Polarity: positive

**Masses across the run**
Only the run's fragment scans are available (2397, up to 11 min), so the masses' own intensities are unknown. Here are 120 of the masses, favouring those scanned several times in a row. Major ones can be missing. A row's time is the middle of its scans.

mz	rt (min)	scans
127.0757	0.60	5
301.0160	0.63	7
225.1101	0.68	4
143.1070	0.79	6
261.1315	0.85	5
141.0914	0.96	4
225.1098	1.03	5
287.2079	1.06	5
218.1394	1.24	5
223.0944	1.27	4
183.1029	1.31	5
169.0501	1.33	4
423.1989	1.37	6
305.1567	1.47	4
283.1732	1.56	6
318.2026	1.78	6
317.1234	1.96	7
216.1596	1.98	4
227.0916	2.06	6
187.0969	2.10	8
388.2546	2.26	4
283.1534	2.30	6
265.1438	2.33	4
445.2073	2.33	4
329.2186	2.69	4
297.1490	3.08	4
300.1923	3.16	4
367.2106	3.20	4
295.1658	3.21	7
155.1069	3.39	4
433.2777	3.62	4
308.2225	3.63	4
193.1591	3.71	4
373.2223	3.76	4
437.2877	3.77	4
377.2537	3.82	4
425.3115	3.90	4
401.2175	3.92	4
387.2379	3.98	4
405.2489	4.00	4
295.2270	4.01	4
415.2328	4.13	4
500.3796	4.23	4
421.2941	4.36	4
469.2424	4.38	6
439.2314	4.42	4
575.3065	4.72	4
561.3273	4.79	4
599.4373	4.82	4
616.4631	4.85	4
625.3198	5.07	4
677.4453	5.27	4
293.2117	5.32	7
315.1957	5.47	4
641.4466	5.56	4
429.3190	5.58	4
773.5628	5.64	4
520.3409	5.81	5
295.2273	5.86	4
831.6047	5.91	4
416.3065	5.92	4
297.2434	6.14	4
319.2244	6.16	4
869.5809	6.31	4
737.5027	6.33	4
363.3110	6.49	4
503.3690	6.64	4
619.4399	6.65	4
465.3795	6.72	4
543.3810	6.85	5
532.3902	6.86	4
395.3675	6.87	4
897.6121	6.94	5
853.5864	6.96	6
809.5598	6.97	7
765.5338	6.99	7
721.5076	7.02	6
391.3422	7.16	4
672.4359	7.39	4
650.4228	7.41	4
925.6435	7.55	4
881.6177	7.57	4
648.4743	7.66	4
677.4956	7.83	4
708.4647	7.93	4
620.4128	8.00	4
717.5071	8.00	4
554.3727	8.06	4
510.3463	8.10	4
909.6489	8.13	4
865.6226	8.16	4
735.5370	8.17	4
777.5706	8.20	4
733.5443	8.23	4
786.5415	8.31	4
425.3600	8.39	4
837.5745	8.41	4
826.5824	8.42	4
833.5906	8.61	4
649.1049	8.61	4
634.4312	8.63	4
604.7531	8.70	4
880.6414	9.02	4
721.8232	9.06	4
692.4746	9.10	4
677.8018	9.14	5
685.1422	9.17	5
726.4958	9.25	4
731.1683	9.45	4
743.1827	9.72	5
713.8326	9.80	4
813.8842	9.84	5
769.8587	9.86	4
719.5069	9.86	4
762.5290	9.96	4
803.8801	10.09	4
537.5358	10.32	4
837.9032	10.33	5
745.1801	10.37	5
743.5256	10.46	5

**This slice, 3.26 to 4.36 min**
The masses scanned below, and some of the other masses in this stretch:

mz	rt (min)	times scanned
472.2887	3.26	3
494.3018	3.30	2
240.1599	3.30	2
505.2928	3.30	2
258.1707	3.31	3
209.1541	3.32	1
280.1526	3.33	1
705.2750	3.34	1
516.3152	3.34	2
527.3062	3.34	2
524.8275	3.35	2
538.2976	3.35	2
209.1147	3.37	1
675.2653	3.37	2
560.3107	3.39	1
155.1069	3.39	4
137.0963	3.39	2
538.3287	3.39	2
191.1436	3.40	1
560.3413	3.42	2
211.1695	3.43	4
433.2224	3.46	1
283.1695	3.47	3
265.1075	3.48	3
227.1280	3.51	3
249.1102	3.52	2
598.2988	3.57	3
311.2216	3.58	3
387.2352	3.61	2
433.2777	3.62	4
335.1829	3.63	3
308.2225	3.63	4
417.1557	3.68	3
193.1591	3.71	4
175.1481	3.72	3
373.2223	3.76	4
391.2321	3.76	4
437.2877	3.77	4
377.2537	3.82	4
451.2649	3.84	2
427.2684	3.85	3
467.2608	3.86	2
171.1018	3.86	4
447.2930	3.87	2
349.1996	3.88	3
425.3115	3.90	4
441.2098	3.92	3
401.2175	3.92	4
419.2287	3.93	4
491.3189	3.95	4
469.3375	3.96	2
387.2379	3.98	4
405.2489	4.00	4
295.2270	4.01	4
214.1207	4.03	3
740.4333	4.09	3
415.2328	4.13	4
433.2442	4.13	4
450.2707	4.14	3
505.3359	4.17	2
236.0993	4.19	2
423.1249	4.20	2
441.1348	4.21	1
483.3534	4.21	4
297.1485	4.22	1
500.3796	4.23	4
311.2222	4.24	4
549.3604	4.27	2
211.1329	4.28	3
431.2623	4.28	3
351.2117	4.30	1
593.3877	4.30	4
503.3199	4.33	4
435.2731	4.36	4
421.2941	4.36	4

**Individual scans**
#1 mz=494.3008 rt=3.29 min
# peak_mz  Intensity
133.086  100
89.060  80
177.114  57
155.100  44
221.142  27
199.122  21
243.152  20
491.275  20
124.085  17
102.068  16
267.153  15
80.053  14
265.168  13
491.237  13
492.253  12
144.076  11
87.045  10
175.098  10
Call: Small ions: 144.076 C5H10N3O2+, 133.086 C6H13O3+, 89.060 C4H9O2+. Often a marker: 133.086 (polyethylene glycol unit), 89.060 (polyethylene glycol unit); isomers are possible. No formula scored well. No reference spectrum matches.

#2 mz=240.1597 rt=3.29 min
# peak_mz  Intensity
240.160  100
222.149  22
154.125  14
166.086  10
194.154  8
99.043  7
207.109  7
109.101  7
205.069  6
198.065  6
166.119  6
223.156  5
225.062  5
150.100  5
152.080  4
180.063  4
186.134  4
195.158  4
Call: Ion C13H22NO3+, likely [M+H]+ of C13H21NO3; structure open.

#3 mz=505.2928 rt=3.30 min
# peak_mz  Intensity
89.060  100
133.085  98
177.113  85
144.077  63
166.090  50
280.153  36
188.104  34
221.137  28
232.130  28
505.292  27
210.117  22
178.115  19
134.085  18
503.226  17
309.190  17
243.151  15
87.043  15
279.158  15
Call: Small ions: 144.077 C5H10N3O2+, 89.060 C4H9O2+, 87.043 C4H7O2+. Often a marker: 89.060 (polyethylene glycol unit); isomers are possible. No formula scored well. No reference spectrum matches.

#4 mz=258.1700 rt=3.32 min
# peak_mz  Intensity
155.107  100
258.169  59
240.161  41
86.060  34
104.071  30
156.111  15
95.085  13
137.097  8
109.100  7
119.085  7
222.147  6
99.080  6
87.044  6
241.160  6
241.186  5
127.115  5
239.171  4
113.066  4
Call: Ion formula C13H24NO4+; adduct and structure open. This scan alone may not settle the call.
Annotated peaks: 86.060 C4H8NO+; 87.044 C4H7O2+; 95.085 C7H11+; 99.080 C6H11O+; 104.071 C4H10NO2+; 119.085 C9H11+; 155.107 C9H15O2+; 258.169 C13H24NO4+ (precursor)

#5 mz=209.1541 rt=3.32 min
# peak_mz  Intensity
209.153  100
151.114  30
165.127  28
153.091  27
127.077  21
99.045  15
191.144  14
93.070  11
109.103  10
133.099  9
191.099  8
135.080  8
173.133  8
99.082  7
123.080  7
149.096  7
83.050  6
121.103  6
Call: Ion formula probably C13H21O2+.

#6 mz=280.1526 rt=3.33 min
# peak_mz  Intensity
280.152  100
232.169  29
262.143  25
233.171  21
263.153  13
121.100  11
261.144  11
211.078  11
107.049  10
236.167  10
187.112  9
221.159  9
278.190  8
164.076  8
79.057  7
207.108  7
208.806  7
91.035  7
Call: Ion formula probably C13H23NNaO4+. This scan alone may not settle the call.

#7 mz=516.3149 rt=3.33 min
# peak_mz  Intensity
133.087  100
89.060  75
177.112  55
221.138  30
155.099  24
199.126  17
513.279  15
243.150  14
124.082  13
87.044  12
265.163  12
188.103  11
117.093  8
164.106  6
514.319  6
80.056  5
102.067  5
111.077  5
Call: Ion formula probably C26H46NO9+. This scan alone may not settle the call.
Annotated peaks: 87.044 C4H7O2+; 89.060 C4H9O2+; 133.087 C6H13O3+; 164.106 C10H14NO+; 177.112 C8H17O4+; 221.138 C10H21O5+; 265.163 C12H25O6+

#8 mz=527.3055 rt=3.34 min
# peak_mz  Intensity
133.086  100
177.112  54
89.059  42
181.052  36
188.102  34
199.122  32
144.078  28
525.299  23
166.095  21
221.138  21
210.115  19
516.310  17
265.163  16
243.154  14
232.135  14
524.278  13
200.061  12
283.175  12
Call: Ion formula probably C24H47O12+. This scan alone may not settle the call.
Annotated peaks: 89.059 C4H9O2+; 133.086 C6H13O3+; 177.112 C8H17O4+; 221.138 C10H21O5+; 265.163 C12H25O6+; 283.175 C12H27O7+

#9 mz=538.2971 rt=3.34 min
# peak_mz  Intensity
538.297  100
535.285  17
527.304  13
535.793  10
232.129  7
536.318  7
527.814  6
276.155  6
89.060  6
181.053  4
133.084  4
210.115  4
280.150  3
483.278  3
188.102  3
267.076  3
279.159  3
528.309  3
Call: Ion formula probably C26H45NNaO9+. This ion alone may not settle the call.

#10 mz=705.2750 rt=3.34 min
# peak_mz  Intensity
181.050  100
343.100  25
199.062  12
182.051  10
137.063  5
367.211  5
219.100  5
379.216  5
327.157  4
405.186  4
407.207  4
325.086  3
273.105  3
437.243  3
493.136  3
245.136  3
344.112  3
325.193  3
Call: Ion C35H45O15+, likely [M+H]+ of C35H44O15; structure open. Likely class: Lignan glycosides.
Ranked candidates for C35H44O15 [M+H]+: 0.16 COc1cc(CC(CO)C(CO)Cc2ccc(OC3OC(COC(=O)c4cc(OC)c(O)c(OC)c4)C(O)C(O)C3O)c(OC)c2)ccc1O (in silico); 0.84 something else
Annotated peaks: 181.050 C9H9O4+; 327.157 C20H23O4+; 343.100 C15H19O9+; 367.211 C20H31O6+

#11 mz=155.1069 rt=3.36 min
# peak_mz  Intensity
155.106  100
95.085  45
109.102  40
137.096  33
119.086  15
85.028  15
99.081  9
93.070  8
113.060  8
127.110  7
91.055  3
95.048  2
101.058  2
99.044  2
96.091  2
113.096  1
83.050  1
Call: Ion formula C9H15O2+; adduct and structure open.
Annotated peaks: 85.028 C4H5O2+ loss of C5H10; 91.055 C7H7+; 93.070 C7H9+ loss of C2H6O2; 95.048 C6H7O+ loss of C3H8O; 95.085 C7H11+ loss of C2H4O2; 99.044 C5H7O2+ loss of C4H8; 99.081 C6H11O+ loss of C3H4O; 109.102 C8H13+ loss of CH2O2; 113.060 C6H9O2+ loss of C3H6; 119.086 C9H11+ loss of 2 H2O; 137.096 C9H13O+ loss of H2O; 155.106 C9H15O2+ (precursor)

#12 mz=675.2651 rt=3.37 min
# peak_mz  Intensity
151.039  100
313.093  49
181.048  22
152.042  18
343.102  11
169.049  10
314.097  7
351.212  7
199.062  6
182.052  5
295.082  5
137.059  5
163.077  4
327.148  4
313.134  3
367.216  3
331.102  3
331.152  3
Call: Ion formula probably C34H43O14+. This scan alone may not settle the call.
Ranked candidates for C34H42O14 [M+H]+: 0.15 COc1cc(CC(CO)C(CO)Cc2ccc(OC3OC(COC(=O)c4ccc(O)c(OC)c4)C(O)C(O)C3O)c(OC)c2)ccc1O; 0.85 something else
Annotated peaks: 137.059 C8H9O2+; 151.039 C8H7O3+; 169.049 C8H9O4+; 295.082 C14H15O7+; 343.102 C15H19O9+

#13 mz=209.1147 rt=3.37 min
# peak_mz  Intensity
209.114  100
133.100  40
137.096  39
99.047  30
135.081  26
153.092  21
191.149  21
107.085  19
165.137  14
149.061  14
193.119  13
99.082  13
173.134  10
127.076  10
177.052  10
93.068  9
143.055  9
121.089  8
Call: Ion formula probably C10H18NaO3+. This scan alone may not settle the call.

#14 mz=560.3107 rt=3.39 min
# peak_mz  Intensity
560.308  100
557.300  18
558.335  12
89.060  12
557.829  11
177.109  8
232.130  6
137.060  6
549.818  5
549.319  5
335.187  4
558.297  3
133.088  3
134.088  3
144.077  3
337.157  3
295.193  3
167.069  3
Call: Small ions: 137.060 C8H9O2+, 89.060 C4H9O2+. Often a marker: 89.060 (polyethylene glycol unit); isomers are possible. No formula scored well. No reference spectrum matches.

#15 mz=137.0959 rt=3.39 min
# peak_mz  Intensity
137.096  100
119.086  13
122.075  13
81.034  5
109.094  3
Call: Ion C9H13O+, likely [M+H]+ of C9H12O; structure open.
Ranked candidates for C9H12O [M+H]+: 0.34 1-Phenyl-1-propanol, CCC(O)c1ccccc1; 0.07 3,6,6-trimethylcyclohexa-2,4-dien-1-one, CC1=CC(=O)C(C)(C)C=C1; 0.06 3,4,4-trimethylcyclohexa-2,5-dien-1-one, CC1=CC(=O)C=CC1(C)C; 0.53 something else
Annotated peaks: 81.034 C5H5O+ loss of C4H8; 119.086 C9H11+ loss of H2O; 137.096 C9H13O+ (precursor)

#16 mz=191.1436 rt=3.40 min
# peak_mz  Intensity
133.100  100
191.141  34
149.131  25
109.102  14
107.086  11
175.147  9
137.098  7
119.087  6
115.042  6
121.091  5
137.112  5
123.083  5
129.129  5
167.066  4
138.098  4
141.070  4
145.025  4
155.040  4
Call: Ion formula probably C13H19O+.
Ranked candidates: 0.13 hydroxy-beta-ionone, CC(=O)C=CC1=C(C)CC(O)CC1(C)C as [M+H-H2O]+; 0.05 Megastigmatrienone, C=CC=CC1C(C)=CC(=O)CC1(C)C as [M+H]+; 0.04 8-methyltricyclo[6.3.1.01,6]dodec-5-en-4-one, CC12CCCC3(CCC(=O)C=C3C1)C2 as [M+H]+; 0.78 something else
Annotated peaks: 107.086 C8H11+ loss of C5H8O; 109.102 C8H13+ loss of C5H6O; 133.100 C10H13+ loss of C3H6O; 149.131 C11H17+ loss of C2H2O; 191.141 C13H19O+ (precursor)

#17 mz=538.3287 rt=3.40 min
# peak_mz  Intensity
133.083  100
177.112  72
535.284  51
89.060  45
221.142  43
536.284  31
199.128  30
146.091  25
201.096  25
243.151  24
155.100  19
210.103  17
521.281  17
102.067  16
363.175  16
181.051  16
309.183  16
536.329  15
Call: No formula scored well. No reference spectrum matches.

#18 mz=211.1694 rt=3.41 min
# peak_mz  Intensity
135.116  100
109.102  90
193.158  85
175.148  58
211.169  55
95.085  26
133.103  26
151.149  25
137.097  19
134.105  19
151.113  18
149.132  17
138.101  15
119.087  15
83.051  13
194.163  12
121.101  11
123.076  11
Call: Ion C13H23O2+, likely [M+H]+ of C13H22O2; structure open. This scan alone may not settle the call.
Annotated peaks: 95.085 C7H11+; 109.102 C8H13+; 121.101 C9H13+ loss of C4H10O2; 135.116 C10H15+ loss of C3H8O2; 149.132 C11H17+ loss of C2H6O2; 175.148 C13H19+ loss of 2 H2O; 193.158 C13H21O+ loss of H2O; 211.169 C13H23O2+ (precursor)

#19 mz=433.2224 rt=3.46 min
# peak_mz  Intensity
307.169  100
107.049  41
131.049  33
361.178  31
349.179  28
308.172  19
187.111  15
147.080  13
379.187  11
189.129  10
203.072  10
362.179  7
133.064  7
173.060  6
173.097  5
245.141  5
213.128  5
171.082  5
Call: Ion C24H33O7+, likely [M+H]+ of C24H32O7; structure open.
Annotated peaks: 107.049 C7H7O+; 131.049 C9H7O+; 133.064 C9H9O+; 147.080 C10H11O+; 173.060 C11H9O2+; 187.111 C13H15O+; 307.169 C21H23O2+; 349.179 C23H25O3+; 361.178 C24H25O3+

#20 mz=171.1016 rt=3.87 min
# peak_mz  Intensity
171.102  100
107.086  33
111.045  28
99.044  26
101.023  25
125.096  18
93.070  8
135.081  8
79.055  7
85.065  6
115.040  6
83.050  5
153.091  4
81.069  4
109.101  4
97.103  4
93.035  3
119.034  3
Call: Ion C9H15O3+, likely [M+H]+ of C9H14O3; structure open.
Annotated peaks: 79.055 C6H7+ loss of C3H8O3; 81.069 C6H9+ loss of C3H6O3; 85.065 C5H9O+ loss of C4H6O2; 93.070 C7H9+ loss of C2H6O3; 99.044 C5H7O2+ loss of C4H8O; 101.023 C4H5O3+ loss of C5H10; 107.086 C8H11+ loss of CH2O2 + H2O; 109.101 C8H13+ loss of CH2O3; 111.045 C6H7O2+ loss of C3H8O; 125.096 C8H13O+ loss of CH2O2; 135.081 C9H11O+ loss of 2 H2O; 153.091 C9H13O2+ loss of H2O; 171.102 C9H15O3+ (precursor)

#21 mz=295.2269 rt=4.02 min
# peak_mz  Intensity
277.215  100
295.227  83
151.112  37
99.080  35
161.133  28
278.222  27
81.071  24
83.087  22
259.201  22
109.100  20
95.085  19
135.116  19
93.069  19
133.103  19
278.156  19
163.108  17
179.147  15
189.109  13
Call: Ion formula C18H31O3+; adduct and structure open.
Annotated peaks: 93.069 C7H9+; 95.085 C7H11+; 99.080 C6H11O+; 135.116 C10H15+; 151.112 C10H15O+; 161.133 C12H17+; 277.215 C18H29O2+ loss of H2O; 295.227 C18H31O3+ (precursor)

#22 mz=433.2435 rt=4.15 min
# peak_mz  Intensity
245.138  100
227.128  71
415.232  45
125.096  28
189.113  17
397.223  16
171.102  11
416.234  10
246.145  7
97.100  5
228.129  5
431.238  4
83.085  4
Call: Ion formula probably C21H37O9+.
Annotated peaks: 83.085 C6H11+; 97.100 C7H13+; 125.096 C8H13O+; 227.128 C12H19O4+; 245.138 C12H21O5+; 397.223 C21H33O7+ loss of 2 H2O; 415.232 C21H35O8+ loss of H2O

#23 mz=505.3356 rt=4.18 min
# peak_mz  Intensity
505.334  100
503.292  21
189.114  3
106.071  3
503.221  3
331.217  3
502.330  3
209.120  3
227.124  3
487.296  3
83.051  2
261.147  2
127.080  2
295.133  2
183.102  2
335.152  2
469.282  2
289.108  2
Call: Ion formula probably C24H50NaO9+. This ion alone may not settle the call.

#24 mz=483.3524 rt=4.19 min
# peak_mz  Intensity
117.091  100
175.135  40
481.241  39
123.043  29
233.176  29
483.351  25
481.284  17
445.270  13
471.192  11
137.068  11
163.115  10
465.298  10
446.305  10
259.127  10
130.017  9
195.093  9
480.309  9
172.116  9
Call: Tentatively PPG (8), CC(O)COC(C)COC(C)COC(C)COC(C)COC(C)COC(C)COC(C)CO (C24H50O9, [M+H]+).

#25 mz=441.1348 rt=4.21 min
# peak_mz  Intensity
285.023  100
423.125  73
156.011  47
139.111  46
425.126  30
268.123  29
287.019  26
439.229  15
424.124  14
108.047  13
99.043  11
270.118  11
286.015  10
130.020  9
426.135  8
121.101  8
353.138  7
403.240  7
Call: Ion formula probably C19H26ClN4O4S+.

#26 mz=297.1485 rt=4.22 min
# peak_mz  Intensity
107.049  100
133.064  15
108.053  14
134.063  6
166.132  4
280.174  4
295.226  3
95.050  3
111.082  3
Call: Ion C19H21O3+, likely [M+H]+ of C19H20O3; structure open. This scan alone may not settle the call.
Ranked candidates for C19H20O3 [M+H]+: 0.17 Platyphyllenone, O=C(C=CCCc1ccc(O)cc1)CCc1ccc(O)cc1; 0.83 something else
Annotated peaks: 107.049 C7H7O+; 133.064 C9H9O+

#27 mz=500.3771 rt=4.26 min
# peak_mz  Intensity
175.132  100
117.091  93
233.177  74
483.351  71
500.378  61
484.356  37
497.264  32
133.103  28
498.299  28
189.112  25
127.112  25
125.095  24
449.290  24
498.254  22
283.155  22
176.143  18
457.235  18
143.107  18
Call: Appears at about the same time as scan 24, and the two masses fit one molecule, C24H50O9, as [M+H]+ there and [M+NH4]+ here. So this ion is probably C24H54NO9+.
Annotated peaks: 117.091 C6H13O2+; 125.095 C8H13O+; 127.112 C8H15O+; 143.107 C8H15O2+; 175.132 C9H19O3+; 176.143 C12H18N+; 189.112 C9H17O4+; 233.177 C15H23NO+•; 483.351 C24H51O9+ loss of NH3; 500.378 C24H54NO9+ (precursor)

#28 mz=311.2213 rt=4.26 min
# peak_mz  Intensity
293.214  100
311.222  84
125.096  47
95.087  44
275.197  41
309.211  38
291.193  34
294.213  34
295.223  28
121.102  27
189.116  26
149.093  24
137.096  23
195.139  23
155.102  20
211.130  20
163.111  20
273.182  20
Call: Ion formula C18H31O4+; adduct and structure open.

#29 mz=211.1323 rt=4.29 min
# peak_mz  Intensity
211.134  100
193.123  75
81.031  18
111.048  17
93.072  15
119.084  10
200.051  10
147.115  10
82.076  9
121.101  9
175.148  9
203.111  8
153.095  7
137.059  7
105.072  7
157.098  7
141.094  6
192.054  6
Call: Ion formula C12H19O3+; adduct and structure open.

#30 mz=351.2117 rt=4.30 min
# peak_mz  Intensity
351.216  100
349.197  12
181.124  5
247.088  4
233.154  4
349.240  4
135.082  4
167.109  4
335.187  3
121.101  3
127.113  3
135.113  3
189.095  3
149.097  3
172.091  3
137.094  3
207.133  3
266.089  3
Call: Small ions: 121.101 C9H13+. No formula scored well. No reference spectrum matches.

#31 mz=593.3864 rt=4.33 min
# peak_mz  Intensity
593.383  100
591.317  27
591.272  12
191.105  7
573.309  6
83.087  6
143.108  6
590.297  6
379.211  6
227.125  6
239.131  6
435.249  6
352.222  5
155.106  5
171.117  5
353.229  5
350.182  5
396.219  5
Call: Small ions: 171.117 C13H15+, 155.106 C9H15O2+. No formula scored well. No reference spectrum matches.

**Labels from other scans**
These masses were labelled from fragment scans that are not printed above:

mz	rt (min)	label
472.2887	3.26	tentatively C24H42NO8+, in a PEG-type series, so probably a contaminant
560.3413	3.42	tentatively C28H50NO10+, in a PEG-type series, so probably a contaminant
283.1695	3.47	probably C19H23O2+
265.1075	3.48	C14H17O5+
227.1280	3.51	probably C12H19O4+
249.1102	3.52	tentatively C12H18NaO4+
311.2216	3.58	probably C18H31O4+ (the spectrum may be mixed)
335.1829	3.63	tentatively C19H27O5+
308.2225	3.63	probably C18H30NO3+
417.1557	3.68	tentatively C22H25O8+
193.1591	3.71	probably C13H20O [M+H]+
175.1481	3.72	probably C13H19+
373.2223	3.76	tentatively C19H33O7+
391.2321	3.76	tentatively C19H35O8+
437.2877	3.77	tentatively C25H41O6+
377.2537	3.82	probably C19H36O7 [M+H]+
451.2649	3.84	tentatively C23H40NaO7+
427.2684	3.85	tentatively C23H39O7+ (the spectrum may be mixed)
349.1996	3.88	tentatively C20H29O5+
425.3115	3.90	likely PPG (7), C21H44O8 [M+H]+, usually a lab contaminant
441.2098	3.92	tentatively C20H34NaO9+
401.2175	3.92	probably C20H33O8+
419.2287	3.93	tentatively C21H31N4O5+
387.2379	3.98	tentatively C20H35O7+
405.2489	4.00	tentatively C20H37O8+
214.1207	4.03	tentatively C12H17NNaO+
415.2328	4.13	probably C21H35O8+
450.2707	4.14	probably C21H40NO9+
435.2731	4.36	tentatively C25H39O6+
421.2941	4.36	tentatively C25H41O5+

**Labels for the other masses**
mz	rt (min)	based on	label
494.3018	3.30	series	probably a PEG-type polymer or detergent, in a series 44.026 Da apart in neutral mass
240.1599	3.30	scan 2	probably C13H21NO3 [M+H]+
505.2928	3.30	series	probably a PEG-type polymer or detergent, in a series 44.026 Da apart in neutral mass
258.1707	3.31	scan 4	probably C13H24NO4+
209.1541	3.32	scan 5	tentatively C13H21O2+
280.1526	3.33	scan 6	tentatively C13H23NNaO4+
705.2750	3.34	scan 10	probably C35H44O15 [M+H]+
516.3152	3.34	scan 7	tentatively C26H46NO9+, in a PEG-type series, so probably a contaminant
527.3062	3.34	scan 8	tentatively C24H47O12+, in a PEG-type series, so probably a contaminant
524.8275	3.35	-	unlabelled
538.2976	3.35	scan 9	tentatively C26H45NNaO9+
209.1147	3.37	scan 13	tentatively C10H18NaO3+
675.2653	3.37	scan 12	tentatively C34H43O14+
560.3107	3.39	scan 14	unlabelled
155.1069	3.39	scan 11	C9H15O2+
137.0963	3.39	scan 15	probably C9H12O [M+H]+
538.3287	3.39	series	probably a PEG-type polymer or detergent, in a series 44.026 Da apart in neutral mass
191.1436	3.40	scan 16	tentatively C13H19O+
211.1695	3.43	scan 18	probably C13H22O2 [M+H]+
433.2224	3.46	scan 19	probably C24H32O7 [M+H]+
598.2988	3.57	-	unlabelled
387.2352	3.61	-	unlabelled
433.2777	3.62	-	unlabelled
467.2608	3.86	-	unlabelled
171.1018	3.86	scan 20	probably C9H14O3 [M+H]+
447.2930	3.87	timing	probably [M+Na]+ of the molecule that gives 425.3115 (likely PPG (7)), usually a lab contaminant
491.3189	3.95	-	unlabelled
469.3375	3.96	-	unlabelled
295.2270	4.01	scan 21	C18H31O3+
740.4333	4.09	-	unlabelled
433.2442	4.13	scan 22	tentatively C21H37O9+
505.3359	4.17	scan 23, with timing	probably [M+Na]+ of the molecule that gives 483.3534 (tentatively PPG (8)), usually a lab contaminant
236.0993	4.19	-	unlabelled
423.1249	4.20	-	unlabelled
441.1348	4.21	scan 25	tentatively C19H26ClN4O4S+
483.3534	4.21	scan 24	tentatively PPG (8), C24H50O9 [M+H]+, usually a lab contaminant
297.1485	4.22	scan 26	probably C19H20O3 [M+H]+
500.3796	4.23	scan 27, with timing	probably [M+NH4]+ of the molecule that gives 483.3534 (tentatively PPG (8)), usually a lab contaminant
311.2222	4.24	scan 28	probably C18H31O4+
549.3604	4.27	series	probably a PEG-type polymer or detergent, in a series 44.026 Da apart in neutral mass
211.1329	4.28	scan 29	probably C12H19O3+
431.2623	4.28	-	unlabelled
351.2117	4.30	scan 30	unlabelled
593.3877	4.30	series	probably a PEG-type polymer or detergent, in a series 44.026 Da apart in neutral mass
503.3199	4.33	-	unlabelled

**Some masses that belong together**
- At 3.90 min, 2 masses probably come from one molecule, likely PPG (7) (C21H44O8), usually a lab contaminant: 425.3115 [M+H]+ and 447.2930 [M+Na]+.
- At 4.21 min, 3 masses probably come from one molecule, tentatively PPG (8) (C24H50O9), usually a lab contaminant: 483.3534 [M+H]+, 505.3359 [M+Na]+ and 500.3796 [M+NH4]+.